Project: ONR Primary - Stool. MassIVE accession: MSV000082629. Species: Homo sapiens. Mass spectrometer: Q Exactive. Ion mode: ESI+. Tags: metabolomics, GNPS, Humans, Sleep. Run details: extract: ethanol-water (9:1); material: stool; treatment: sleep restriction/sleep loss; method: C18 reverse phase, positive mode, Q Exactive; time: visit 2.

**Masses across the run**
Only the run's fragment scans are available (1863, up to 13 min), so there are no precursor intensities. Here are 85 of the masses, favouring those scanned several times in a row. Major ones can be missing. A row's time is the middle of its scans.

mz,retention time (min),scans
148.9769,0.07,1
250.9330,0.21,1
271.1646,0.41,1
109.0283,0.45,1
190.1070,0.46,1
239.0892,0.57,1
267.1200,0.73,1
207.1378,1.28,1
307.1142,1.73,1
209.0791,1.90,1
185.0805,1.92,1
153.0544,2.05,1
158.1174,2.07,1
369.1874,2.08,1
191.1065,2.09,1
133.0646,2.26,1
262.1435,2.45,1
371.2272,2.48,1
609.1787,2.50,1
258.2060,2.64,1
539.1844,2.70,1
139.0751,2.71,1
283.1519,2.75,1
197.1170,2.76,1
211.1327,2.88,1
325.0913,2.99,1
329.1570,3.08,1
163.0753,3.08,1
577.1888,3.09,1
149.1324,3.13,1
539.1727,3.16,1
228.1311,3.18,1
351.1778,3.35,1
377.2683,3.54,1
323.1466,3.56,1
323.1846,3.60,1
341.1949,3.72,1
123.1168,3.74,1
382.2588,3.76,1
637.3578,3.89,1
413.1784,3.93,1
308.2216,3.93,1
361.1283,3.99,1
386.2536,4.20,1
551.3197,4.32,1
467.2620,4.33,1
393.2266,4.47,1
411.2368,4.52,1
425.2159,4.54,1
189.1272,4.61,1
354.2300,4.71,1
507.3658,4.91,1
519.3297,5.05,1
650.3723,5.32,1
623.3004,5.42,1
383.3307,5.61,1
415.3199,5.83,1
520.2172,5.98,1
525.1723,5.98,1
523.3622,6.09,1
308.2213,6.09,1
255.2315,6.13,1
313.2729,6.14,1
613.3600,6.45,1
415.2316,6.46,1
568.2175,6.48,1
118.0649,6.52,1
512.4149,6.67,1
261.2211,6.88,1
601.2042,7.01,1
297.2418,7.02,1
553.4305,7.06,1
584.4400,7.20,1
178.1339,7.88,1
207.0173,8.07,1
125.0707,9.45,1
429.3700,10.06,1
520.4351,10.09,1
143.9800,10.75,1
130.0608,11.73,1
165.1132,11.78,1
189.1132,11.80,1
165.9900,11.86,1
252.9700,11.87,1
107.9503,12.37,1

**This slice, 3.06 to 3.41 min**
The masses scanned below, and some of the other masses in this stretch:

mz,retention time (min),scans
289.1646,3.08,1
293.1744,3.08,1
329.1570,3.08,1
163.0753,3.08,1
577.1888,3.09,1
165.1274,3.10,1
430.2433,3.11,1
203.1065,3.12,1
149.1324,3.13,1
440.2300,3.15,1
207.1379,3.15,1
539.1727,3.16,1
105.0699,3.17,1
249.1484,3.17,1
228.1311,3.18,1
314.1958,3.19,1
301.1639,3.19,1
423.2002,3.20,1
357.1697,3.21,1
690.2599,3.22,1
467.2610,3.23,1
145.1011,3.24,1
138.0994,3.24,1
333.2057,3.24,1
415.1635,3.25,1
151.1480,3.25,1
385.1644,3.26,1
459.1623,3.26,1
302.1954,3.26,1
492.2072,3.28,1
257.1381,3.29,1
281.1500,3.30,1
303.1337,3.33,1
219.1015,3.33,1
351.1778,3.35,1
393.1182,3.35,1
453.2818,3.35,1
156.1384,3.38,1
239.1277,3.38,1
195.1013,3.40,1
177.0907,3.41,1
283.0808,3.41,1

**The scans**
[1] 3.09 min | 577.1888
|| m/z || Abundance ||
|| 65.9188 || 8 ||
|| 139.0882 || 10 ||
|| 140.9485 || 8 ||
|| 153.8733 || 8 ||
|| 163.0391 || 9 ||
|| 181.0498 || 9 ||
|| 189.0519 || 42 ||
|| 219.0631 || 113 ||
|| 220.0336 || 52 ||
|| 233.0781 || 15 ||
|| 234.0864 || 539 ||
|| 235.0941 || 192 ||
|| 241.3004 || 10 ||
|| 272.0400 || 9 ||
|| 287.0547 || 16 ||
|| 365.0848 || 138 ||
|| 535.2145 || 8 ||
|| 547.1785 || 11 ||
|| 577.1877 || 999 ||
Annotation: C26H34NaO13+; most likely C26H34O13 as [M+Na]+. No structure assigned. Estimated probability 0.98.
Chance of each structure for C26H34O13 [M+Na]+:
- COc1cc(C(=O)OCC2OC(Oc3c(OC)cc(CCCO)cc3OC)C(O)C(O)C2O)cc(OC)c1O (in silico) 20%
- other 80%
Assigned peaks:
- 189.0519: C9H10NaO3+
- 219.0631: C10H12NaO4+
- 234.0864: C11H15NaO4+•
- 235.0941: C11H16NaO4+
- 365.0848: C15H18NaO9+
- 577.1877: C26H34NaO13+ (precursor)

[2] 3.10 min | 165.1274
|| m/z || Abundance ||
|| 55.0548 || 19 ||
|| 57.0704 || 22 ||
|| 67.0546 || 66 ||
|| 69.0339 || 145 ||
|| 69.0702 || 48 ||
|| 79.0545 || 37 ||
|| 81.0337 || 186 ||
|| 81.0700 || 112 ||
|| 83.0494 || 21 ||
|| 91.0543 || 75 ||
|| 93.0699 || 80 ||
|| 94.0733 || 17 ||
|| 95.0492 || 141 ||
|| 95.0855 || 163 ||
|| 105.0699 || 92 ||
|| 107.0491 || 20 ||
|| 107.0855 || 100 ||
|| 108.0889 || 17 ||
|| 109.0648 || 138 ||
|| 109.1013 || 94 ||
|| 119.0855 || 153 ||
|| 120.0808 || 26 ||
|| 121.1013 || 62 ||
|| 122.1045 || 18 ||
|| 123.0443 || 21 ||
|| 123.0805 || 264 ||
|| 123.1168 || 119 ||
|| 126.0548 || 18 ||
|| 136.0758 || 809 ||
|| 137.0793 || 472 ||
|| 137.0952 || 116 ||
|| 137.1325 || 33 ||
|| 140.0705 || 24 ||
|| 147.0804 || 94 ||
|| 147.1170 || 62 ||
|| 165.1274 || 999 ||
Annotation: Composition C11H17O+; not identified further. Estimated probability 1.00.
Assigned peaks:
- 67.0546: C5H7+ (loss of C6H10O)
- 69.0339: C4H5O+ (loss of C7H12)
- 69.0702: C5H9+ (loss of C6H8O)
- 79.0545: C6H7+ (loss of C5H10O)
- 81.0337: C5H5O+ (loss of C6H12)
- 81.0700: C6H9+ (loss of C5H8O)
- 91.0543: C7H7+ (loss of C4H10O)
- 93.0699: C7H9+ (loss of C4H8O)
- 95.0492: C6H7O+ (loss of C5H10)
- 95.0855: C7H11+ (loss of C4H6O)
- 105.0699: C8H9+ (loss of C3H8O)
- 107.0855: C8H11+ (loss of C3H6O)
- 109.0648: C7H9O+ (loss of C4H8)
- 109.1013: C8H13+ (loss of C3H4O)
- 119.0855: C9H11+ (loss of C2H6O)
- 123.1168: C9H15+ (loss of C2H2O)
- 137.0952: C9H13O+ (loss of C2H4)
- 137.1325: C10H17+ (loss of CO)
- 147.1170: C11H15+ (loss of H2O)
- 165.1274: C11H17O+ (precursor)

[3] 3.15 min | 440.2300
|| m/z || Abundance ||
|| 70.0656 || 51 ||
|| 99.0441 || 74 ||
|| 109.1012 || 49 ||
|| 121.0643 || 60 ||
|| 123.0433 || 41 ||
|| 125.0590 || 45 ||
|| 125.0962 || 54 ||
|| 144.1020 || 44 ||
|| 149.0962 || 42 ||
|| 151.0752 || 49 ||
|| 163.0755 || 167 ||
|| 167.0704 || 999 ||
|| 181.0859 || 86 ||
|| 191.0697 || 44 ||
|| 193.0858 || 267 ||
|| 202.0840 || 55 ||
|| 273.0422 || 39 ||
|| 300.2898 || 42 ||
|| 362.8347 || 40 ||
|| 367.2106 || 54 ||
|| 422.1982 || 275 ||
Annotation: Small ions: 99.0441 C5H7O2+, 70.0656 C4H8N+. Formula candidates: C19H38NO8S+ 0.16.

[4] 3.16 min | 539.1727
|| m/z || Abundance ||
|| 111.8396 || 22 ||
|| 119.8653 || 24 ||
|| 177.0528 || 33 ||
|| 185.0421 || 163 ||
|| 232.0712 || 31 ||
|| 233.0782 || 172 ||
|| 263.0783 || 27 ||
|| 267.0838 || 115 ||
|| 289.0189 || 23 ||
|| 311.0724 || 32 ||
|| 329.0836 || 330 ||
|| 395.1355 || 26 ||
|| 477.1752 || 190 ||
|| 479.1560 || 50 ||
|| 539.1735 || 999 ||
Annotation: C23H32NaO13+; most likely C23H32O13 as [M+Na]+. No structure assigned. Estimated probability 0.99.
Chance of each structure for C23H32O13 [M+Na]+:
- COc1cc(C=CCO)cc(OC)c1OC1OC(COC(=O)CC(C)(O)CC(=O)O)C(O)C(O)C1O 44%
- COC(=O)CCc1ccc(OC)cc1OC1OC(COC(=O)CC(C)(O)CC(=O)O)C(O)C(O)C1O 5%
- other 51%
Assigned peaks:
- 177.0528: C8H10NaO3+
- 185.0421: C6H10NaO5+
- 233.0782: C11H14NaO4+
- 267.0838: C11H16NaO6+
- 289.0189: C10H9O10+
- 329.0836: C12H18NaO9+
- 479.1560: C23H27O11+
- 539.1735: C23H32NaO13+ (precursor)

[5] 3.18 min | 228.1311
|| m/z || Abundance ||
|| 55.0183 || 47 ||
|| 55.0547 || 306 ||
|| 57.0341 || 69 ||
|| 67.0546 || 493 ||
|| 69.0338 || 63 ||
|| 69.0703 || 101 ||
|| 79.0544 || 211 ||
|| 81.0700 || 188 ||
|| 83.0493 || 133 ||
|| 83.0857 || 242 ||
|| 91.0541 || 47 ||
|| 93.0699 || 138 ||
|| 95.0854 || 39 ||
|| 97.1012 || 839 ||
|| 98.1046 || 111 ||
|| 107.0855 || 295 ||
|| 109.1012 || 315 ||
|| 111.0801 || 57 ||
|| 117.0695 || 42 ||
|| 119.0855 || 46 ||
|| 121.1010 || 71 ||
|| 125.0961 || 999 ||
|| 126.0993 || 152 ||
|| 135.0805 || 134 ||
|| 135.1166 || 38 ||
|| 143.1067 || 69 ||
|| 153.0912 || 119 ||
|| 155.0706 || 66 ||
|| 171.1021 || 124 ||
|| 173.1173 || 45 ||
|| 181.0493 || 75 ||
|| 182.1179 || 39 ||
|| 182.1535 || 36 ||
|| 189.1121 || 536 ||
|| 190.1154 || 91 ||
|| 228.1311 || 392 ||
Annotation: Composition C12H19O4+; not identified further. The selected precursor is its M+1 isotope peak. Estimated probability 0.98.

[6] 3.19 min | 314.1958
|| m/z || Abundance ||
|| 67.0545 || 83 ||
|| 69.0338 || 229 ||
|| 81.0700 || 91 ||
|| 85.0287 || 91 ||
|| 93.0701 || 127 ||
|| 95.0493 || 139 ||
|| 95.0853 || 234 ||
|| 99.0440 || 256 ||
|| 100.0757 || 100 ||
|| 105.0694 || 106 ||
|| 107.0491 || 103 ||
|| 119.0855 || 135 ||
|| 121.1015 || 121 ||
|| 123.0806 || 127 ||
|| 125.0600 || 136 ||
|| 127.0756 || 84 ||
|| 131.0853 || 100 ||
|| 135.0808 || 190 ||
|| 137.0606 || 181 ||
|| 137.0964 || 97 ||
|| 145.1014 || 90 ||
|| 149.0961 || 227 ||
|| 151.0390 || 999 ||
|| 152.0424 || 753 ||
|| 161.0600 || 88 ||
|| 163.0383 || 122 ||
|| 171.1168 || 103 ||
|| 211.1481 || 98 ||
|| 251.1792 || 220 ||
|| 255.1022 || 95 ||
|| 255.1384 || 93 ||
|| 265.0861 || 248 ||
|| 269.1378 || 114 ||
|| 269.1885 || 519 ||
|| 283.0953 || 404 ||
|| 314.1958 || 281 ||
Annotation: Tentative composition C16H28NO5+. Estimated probability 0.59.
Assigned peaks:
- 67.0545: C5H7+
- 69.0338: C4H5O+
- 81.0700: C6H9+
- 85.0287: C4H5O2+
- 93.0701: C7H9+
- 95.0493: C6H7O+
- 95.0853: C7H11+
- 99.0440: C5H7O2+
- 105.0694: C8H9+
- 107.0491: C7H7O+
- 119.0855: C9H11+ (loss of C7H17NO5)
- 125.0600: C7H9O2+ (loss of C9H19NO3)
- 127.0756: C7H11O2+ (loss of C9H17NO3)
- 131.0853: C10H11+
- 137.0606: C8H9O2+ (loss of C8H19NO3)
- 137.0964: C9H13O+ (loss of C7H15NO4)
- 145.1014: C11H13+
- 149.0961: C10H13O+ (loss of C6H15NO4)
- 151.0390: C8H7O3+
- 161.0600: C10H9O2+
- 163.0383: C9H7O3+
- 171.1168: C13H15+
- 269.1378: C14H21O5+ (loss of C2H7N)
- 314.1958: C16H28NO5+ (precursor)

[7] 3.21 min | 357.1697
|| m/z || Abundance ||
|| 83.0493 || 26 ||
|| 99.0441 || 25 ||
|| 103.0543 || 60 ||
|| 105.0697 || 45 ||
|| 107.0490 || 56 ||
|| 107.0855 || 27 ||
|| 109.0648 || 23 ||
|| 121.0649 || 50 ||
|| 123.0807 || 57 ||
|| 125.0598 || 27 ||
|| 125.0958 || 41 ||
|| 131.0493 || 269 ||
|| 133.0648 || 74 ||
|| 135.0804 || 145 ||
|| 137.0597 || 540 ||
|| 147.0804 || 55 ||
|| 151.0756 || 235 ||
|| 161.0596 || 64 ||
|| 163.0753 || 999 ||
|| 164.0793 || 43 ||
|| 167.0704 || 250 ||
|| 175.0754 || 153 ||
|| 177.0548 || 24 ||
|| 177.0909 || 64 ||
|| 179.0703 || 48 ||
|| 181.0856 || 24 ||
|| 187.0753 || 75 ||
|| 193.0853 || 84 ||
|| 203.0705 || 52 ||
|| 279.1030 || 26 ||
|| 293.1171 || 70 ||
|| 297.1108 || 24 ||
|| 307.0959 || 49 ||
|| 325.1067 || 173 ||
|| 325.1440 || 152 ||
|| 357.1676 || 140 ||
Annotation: Level 3: related to the [M+H-2H2O]+ ion of Secoisolariciresinol, COc1cc(CC(CO)C(CO)Cc2ccc(O)c(OC)c2)ccc1O, with +CH2O (+30.0106 Da). That gives C21H25O5+. The formula is firmer than the structure.
Assigned peaks:
- 103.0543: C8H7+
- 105.0697: C8H9+
- 107.0490: C7H7O+
- 109.0648: C7H9O+
- 121.0649: C8H9O+
- 131.0493: C9H7O+
- 133.0648: C9H9O+
- 137.0597: C8H9O2+
- 147.0804: C10H11O+
- 151.0756: C9H11O2+
- 161.0596: C10H9O2+ (loss of C11H16O3)
- 163.0753: C10H11O2+ (loss of C11H14O3)
- 167.0704: C9H11O3+ (loss of C12H14O2)
- 175.0754: C11H11O2+ (loss of C10H14O3)
- 177.0909: C11H13O2+ (loss of C10H12O3)
- 179.0703: C10H11O3+ (loss of C11H14O2)
- 181.0856: C10H13O3+ (loss of C11H12O2)
- 187.0753: C12H11O2+ (loss of C9H14O3)
- 193.0853: C11H13O3+ (loss of C10H12O2)
- 293.1171: C19H17O3+
- 325.1440: C20H21O4+ (loss of CH4O)
- 357.1676: C21H25O5+ (precursor)

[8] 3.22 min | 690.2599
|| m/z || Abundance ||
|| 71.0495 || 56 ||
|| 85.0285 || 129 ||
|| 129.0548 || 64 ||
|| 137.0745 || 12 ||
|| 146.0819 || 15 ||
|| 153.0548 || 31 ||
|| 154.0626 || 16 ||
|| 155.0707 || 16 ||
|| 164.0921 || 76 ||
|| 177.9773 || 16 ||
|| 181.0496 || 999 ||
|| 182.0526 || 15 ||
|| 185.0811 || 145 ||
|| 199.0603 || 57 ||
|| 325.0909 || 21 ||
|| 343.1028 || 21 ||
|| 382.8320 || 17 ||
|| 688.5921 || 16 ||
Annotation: C30H44NO17+; most likely C30H40O17 as [M+NH4]+. No structure assigned. Estimated probability 0.99.
Chance of each structure for C30H40O17 [M+NH4]+:
- COc1cc(OC)c(OC2OC(COC(=O)c3cc(OC)c(OC4OC(C)C(O)C(O)C4O)c(OC)c3)C(O)C(O)C2O)c(OC)c1 (in silico) 7%
- COc1cc(OC2OC(COC(=O)c3cc(OC)c(OC4OC(C)C(O)C(O)C4O)c(OC)c3)C(O)C(O)C2O)cc(OC)c1OC (in silico) 6%
- other 87%
Assigned peaks:
- 71.0495: C4H7O+
- 85.0285: C4H5O2+
- 129.0548: C6H9O3+
- 164.0921: C6H14NO4+
- 181.0496: C9H9O4+
- 185.0811: C9H13O4+
- 199.0603: C9H11O5+

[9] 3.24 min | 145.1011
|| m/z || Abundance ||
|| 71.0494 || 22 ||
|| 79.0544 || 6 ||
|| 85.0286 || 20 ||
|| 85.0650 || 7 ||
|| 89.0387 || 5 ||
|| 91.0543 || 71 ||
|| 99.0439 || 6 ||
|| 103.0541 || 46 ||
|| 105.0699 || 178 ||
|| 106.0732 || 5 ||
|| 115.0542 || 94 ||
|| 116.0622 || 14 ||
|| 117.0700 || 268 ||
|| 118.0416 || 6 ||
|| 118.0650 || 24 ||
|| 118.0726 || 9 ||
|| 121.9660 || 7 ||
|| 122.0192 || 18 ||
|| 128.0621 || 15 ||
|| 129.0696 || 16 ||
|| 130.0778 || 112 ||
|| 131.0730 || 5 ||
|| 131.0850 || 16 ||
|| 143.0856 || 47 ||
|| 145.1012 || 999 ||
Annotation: Composition C11H13+; not identified further. Estimated probability 1.00.
Assigned peaks:
- 91.0543: C7H7+ (loss of C4H6)
- 103.0541: C8H7+ (loss of C3H6)
- 105.0699: C8H9+ (loss of C3H4)
- 115.0542: C9H7+ (loss of C2H6)
- 117.0700: C9H9+ (loss of C2H4)
- 129.0696: C10H9+ (loss of CH4)
- 130.0778: C10H10+•
- 131.0850: C10H11+ (loss of CH2)
- 145.1012: C11H13+ (precursor)

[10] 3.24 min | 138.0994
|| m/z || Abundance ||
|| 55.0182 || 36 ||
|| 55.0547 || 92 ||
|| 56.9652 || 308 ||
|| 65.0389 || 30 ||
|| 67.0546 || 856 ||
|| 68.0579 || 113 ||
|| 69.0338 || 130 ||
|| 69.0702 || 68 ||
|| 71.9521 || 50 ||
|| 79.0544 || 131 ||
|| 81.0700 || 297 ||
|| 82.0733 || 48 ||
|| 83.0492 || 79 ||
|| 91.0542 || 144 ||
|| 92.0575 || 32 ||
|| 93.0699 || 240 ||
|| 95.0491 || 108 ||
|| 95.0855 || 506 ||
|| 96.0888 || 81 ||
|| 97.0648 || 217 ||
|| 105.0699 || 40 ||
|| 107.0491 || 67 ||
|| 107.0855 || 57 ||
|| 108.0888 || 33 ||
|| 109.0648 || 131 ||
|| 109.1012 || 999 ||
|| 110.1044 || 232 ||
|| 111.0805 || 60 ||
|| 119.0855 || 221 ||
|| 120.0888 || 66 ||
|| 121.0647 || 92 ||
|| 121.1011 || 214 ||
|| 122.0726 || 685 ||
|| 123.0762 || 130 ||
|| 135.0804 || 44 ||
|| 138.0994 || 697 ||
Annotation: Composition C9H13O+; not identified further. The selected precursor is its M+1 isotope peak. Estimated probability 0.98.

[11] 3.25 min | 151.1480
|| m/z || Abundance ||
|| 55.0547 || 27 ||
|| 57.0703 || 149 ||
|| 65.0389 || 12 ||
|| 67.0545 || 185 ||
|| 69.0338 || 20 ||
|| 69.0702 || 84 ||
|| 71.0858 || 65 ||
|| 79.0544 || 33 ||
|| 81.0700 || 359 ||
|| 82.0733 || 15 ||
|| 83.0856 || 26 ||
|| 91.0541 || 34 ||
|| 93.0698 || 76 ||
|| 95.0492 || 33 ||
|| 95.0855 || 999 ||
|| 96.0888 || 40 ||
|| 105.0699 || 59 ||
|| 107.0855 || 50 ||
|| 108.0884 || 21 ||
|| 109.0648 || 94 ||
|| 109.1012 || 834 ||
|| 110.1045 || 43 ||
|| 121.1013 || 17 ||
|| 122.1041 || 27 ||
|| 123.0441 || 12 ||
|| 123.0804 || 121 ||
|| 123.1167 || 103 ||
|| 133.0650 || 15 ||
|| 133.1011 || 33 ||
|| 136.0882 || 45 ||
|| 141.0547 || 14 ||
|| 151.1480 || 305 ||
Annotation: Composition C11H19+; not identified further. Estimated probability 1.00.
Assigned peaks:
- 57.0703: C4H9+ (loss of C7H10)
- 67.0545: C5H7+ (loss of C6H12)
- 69.0702: C5H9+ (loss of C6H10)
- 71.0858: C5H11+ (loss of C6H8)
- 81.0700: C6H9+ (loss of C5H10)
- 93.0698: C7H9+ (loss of C4H10)
- 95.0855: C7H11+ (loss of C4H8)
- 107.0855: C8H11+ (loss of C3H8)
- 109.1012: C8H13+ (loss of C3H6)
- 123.1167: C9H15+ (loss of C2H4)
- 151.1480: C11H19+ (precursor)

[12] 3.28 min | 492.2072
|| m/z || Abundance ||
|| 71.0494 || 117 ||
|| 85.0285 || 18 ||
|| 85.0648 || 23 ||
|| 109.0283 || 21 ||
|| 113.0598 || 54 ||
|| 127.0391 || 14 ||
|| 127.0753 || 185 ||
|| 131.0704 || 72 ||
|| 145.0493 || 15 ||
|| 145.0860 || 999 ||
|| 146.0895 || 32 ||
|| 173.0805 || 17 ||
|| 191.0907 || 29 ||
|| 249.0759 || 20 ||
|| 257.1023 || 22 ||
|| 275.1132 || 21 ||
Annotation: C21H34NO12+; most likely C21H30O12 as [M+NH4]+. No structure assigned. Estimated probability 0.93.
Assigned peaks:
- 71.0494: C4H7O+
- 113.0598: C6H9O2+
- 127.0753: C7H11O2+
- 131.0704: C6H11O3+
- 145.0860: C7H13O3+

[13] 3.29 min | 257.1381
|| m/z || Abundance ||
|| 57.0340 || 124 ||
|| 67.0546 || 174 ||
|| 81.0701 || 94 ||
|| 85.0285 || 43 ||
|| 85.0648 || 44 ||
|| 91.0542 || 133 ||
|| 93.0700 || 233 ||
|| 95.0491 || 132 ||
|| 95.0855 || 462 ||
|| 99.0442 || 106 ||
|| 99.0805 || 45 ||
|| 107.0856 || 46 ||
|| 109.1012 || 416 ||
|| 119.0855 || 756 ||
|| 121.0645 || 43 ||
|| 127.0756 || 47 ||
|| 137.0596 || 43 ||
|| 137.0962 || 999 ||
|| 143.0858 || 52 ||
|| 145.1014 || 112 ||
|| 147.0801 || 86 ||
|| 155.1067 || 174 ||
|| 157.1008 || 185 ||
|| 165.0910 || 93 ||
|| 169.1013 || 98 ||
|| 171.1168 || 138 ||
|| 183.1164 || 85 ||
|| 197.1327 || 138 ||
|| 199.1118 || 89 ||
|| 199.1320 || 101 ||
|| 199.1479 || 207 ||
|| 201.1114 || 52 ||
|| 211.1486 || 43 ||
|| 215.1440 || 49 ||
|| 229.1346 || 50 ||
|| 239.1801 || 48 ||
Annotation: Composition C13H21O5+; not identified further. Estimated probability 0.90.
Assigned peaks:
- 57.0340: C3H5O+
- 67.0546: C5H7+ (loss of C8H14O5)
- 81.0701: C6H9+ (loss of C7H12O5)
- 85.0285: C4H5O2+ (loss of C9H16O3)
- 85.0648: C5H9O+ (loss of C8H12O4)
- 91.0542: C7H7+ (loss of C6H14O5)
- 93.0700: C7H9+ (loss of C6H12O5)
- 95.0491: C6H7O+ (loss of C7H14O4)
- 95.0855: C7H11+ (loss of C6H10O5)
- 99.0442: C5H7O2+ (loss of C8H14O3)
- 99.0805: C6H11O+ (loss of C7H10O4)
- 107.0856: C8H11+ (loss of C5H10O5)
- 109.1012: C8H13+ (loss of C5H8O5)
- 119.0855: C9H11+ (loss of C4H10O5)
- 121.0645: C8H9O+ (loss of C5H12O4)
- 127.0756: C7H11O2+ (loss of C6H10O3)
- 137.0596: C8H9O2+ (loss of C5H12O3)
- 137.0962: C9H13O+ (loss of C4H8O4)
- 143.0858: C11H11+
- 145.1014: C11H13+
- 147.0801: C10H11O+
- 155.1067: C9H15O2+ (loss of C4H6O3)
- 157.1008: C12H13+
- 165.0910: C10H13O2+ (loss of C3H8O3)
- 199.1320: C11H19O3+ (loss of C2H2O2)
- 201.1114: C10H17O4+ (loss of C3H4O)

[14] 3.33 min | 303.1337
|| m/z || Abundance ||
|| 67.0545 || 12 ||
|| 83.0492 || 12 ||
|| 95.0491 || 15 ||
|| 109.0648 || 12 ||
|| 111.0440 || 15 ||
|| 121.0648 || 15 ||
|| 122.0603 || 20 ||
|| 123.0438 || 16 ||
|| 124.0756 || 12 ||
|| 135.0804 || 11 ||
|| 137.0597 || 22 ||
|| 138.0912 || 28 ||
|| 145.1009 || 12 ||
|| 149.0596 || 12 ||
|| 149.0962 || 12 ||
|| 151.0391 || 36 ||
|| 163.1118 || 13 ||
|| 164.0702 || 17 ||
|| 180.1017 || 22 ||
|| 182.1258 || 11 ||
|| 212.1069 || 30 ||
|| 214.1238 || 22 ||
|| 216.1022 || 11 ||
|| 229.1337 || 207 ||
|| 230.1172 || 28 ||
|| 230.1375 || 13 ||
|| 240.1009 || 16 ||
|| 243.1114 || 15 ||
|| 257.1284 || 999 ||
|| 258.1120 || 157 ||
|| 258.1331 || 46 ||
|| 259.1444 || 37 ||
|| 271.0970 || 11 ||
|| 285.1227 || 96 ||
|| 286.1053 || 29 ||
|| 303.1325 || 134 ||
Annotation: C16H19N2O4+; most likely C16H18N2O4 as [M+H]+. No structure assigned. Estimated probability 0.89.
Chance of each structure for C16H18N2O4 [M+H]+:
- C=CC1=C(C)C(=CC2=C(C)C(CCC(=O)O)C(=O)N2)NC1=O 10%
- CCC1=C(C)C(=O)NC1=CC1=NC(=O)C(CCC(=O)O)=C1C (in silico) 7%
- other 83%
Assigned peaks:
- 229.1337: C14H17N2O+ (loss of C2H2O3)
- 257.1284: C15H17N2O2+ (loss of CH2O2)
- 258.1120: C15H16NO3+ (loss of CH3NO)
- 285.1227: C16H17N2O3+ (loss of H2O)
- 303.1325: C16H19N2O4+ (precursor)

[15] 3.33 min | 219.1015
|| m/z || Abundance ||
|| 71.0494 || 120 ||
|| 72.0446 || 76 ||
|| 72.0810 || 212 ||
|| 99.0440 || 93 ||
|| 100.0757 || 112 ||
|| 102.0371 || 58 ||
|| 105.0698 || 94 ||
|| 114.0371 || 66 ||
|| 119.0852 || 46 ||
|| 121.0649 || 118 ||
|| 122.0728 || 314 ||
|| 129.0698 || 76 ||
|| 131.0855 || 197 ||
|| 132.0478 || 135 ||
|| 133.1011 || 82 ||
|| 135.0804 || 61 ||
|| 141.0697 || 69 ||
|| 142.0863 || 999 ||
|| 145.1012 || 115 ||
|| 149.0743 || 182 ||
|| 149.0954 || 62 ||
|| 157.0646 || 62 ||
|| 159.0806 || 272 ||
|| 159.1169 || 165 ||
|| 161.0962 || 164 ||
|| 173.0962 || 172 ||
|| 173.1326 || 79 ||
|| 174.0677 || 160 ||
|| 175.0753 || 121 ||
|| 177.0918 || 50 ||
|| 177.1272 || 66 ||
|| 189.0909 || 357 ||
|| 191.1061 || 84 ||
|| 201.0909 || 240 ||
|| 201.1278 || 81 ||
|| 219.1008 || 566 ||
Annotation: Composition C13H15O3+; not identified further. Estimated probability 0.99.
Assigned peaks:
- 71.0494: C4H7O+ (loss of C9H8O2)
- 99.0440: C5H7O2+ (loss of C8H8O)
- 105.0698: C8H9+ (loss of C5H6O3)
- 119.0852: C9H11+ (loss of C4H4O3)
- 121.0649: C8H9O+ (loss of C5H6O2)
- 122.0728: C8H10O+•
- 129.0698: C10H9+ (loss of C3H6O3)
- 131.0855: C10H11+ (loss of C3H4O3)
- 141.0697: C11H9+ (loss of C2H6O3)
- 145.1012: C11H13+ (loss of C2H2O3)
- 149.0954: C10H13O+ (loss of C3H2O2)
- 157.0646: C11H9O+ (loss of C2H6O2)
- 159.0806: C11H11O+ (loss of C2H4O2)
- 161.0962: C11H13O+ (loss of C2H2O2)
- 173.0962: C12H13O+ (loss of CH2O2)
- 174.0677: C11H10O2+•
- 175.0753: C11H11O2+ (loss of C2H4O)
- 177.0918: C11H13O2+ (loss of C2H2O)
- 189.0909: C12H13O2+ (loss of CH2O)
- 191.1061: C12H15O2+ (loss of CO)
- 201.0909: C13H13O2+ (loss of H2O)
- 219.1008: C13H15O3+ (precursor)

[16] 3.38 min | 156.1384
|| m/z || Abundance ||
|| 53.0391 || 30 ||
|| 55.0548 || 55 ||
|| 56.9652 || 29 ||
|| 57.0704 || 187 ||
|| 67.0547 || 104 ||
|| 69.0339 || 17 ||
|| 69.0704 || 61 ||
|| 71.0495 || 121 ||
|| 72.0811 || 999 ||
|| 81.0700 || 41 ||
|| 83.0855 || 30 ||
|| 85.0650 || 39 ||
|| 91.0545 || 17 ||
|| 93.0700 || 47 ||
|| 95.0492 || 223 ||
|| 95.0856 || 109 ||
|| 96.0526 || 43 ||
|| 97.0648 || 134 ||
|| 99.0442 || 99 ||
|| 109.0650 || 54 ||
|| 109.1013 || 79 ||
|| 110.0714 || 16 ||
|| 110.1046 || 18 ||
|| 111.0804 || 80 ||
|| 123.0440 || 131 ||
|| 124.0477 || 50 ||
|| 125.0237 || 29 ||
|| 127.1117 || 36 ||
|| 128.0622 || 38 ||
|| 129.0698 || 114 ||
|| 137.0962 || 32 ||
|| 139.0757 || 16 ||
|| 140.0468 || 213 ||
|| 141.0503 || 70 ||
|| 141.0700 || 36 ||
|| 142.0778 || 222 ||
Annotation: Composition C9H18NO+; not identified further. Estimated probability 0.99.
Assigned peaks:
- 55.0548: C4H7+ (loss of C5H11NO)
- 57.0704: C4H9+ (loss of C5H9NO)
- 67.0547: C5H7+ (loss of C4H11NO)
- 69.0704: C5H9+ (loss of C4H9NO)
- 71.0495: C4H7O+ (loss of C5H11N)
- 72.0811: C4H10N+ (loss of C5H8O)
- 81.0700: C6H9+ (loss of C3H9NO)
- 93.0700: C7H9+
- 95.0856: C7H11+ (loss of C2H7NO)
- 97.0648: C6H9O+ (loss of C3H9N)
- 109.1013: C8H13+ (loss of CH5NO)
- 111.0804: C7H11O+ (loss of C2H7N)

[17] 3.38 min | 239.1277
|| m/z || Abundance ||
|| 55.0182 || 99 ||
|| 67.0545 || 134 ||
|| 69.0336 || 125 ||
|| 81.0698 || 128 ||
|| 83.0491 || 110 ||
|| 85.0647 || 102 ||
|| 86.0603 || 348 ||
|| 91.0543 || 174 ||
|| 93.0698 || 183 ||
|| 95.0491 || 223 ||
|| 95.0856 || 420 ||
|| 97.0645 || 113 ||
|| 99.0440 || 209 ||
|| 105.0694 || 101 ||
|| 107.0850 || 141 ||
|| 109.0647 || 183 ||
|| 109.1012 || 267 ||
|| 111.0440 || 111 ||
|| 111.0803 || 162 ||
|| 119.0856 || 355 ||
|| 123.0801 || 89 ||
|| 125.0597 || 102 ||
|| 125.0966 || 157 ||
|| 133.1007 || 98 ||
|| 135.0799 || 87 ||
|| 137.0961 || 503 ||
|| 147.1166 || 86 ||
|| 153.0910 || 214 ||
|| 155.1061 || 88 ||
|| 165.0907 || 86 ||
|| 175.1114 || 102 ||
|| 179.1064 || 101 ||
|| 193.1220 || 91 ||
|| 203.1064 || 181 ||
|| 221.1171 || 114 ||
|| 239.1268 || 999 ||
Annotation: Composition C13H19O4+; not identified further. Estimated probability 0.96.
Assigned peaks:
- 55.0182: C3H3O+ (loss of C10H16O3)
- 67.0545: C5H7+ (loss of C8H12O4)
- 69.0336: C4H5O+ (loss of C9H14O3)
- 81.0698: C6H9+ (loss of C7H10O4)
- 83.0491: C5H7O+ (loss of C8H12O3)
- 85.0647: C5H9O+ (loss of C8H10O3)
- 91.0543: C7H7+ (loss of C6H12O4)
- 93.0698: C7H9+ (loss of C6H10O4)
- 95.0491: C6H7O+ (loss of C7H12O3)
- 95.0856: C7H11+ (loss of C6H8O4)
- 97.0645: C6H9O+ (loss of C7H10O3)
- 99.0440: C5H7O2+ (loss of C8H12O2)
- 105.0694: C8H9+ (loss of C5H10O4)
- 107.0850: C8H11+ (loss of C5H8O4)
- 109.0647: C7H9O+ (loss of C6H10O3)
- 109.1012: C8H13+ (loss of C5H6O4)
- 111.0440: C6H7O2+ (loss of C7H12O2)
- 111.0803: C7H11O+ (loss of C6H8O3)
- 119.0856: C9H11+ (loss of C4H8O4)
- 125.0597: C7H9O2+ (loss of C6H10O2)
- 137.0961: C9H13O+ (loss of C4H6O3)
- 147.1166: C11H15+ (loss of C2H4O4)
- 153.0910: C9H13O2+ (loss of C4H6O2)
- 155.1061: C9H15O2+ (loss of C4H4O2)
- 165.0907: C10H13O2+ (loss of C3H6O2)
- 175.1114: C12H15O+ (loss of CH2O2 + H2O)
- 179.1064: C11H15O2+ (loss of C2H4O2)
- 193.1220: C12H17O2+ (loss of CH2O2)
- 203.1064: C13H15O2+ (loss of 2 H2O)
- 221.1171: C13H17O3+ (loss of H2O)
- 239.1268: C13H19O4+ (precursor)

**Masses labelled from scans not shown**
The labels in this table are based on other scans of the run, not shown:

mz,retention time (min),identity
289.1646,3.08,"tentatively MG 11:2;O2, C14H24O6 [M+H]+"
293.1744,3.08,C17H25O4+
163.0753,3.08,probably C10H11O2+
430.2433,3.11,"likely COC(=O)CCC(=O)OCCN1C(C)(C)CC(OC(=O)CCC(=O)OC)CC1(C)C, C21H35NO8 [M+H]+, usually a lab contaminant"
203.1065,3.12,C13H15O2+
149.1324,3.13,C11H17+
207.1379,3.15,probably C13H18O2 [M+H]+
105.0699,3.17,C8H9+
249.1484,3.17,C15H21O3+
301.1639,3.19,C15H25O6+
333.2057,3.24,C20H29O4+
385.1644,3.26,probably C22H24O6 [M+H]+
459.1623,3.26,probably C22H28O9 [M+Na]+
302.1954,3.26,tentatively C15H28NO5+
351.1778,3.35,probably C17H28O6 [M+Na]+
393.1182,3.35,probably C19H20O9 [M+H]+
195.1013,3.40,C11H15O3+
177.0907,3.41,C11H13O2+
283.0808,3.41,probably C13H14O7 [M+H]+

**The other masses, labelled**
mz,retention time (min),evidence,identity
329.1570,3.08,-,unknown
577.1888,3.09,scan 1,probably C26H34O13 [M+Na]+
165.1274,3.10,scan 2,C11H17O+
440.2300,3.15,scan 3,unknown
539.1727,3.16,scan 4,probably C23H32O13 [M+Na]+
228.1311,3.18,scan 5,perhaps an isotope peak of C12H19O4+
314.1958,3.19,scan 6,tentatively C16H28NO5+
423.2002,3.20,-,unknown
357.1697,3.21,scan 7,C21H25O5+
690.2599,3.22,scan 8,probably C30H40O17 [M+NH4]+
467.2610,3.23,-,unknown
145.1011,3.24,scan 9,C11H13+
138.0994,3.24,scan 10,perhaps an isotope peak of C9H13O+
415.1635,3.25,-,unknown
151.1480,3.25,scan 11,C11H19+
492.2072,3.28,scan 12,probably C21H30O12 [M+NH4]+
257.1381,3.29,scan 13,C13H21O5+
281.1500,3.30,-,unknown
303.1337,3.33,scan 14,probably C16H18N2O4 [M+H]+
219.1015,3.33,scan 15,C13H15O3+
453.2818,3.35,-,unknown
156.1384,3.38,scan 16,C9H18NO+
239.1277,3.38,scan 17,C13H19O4+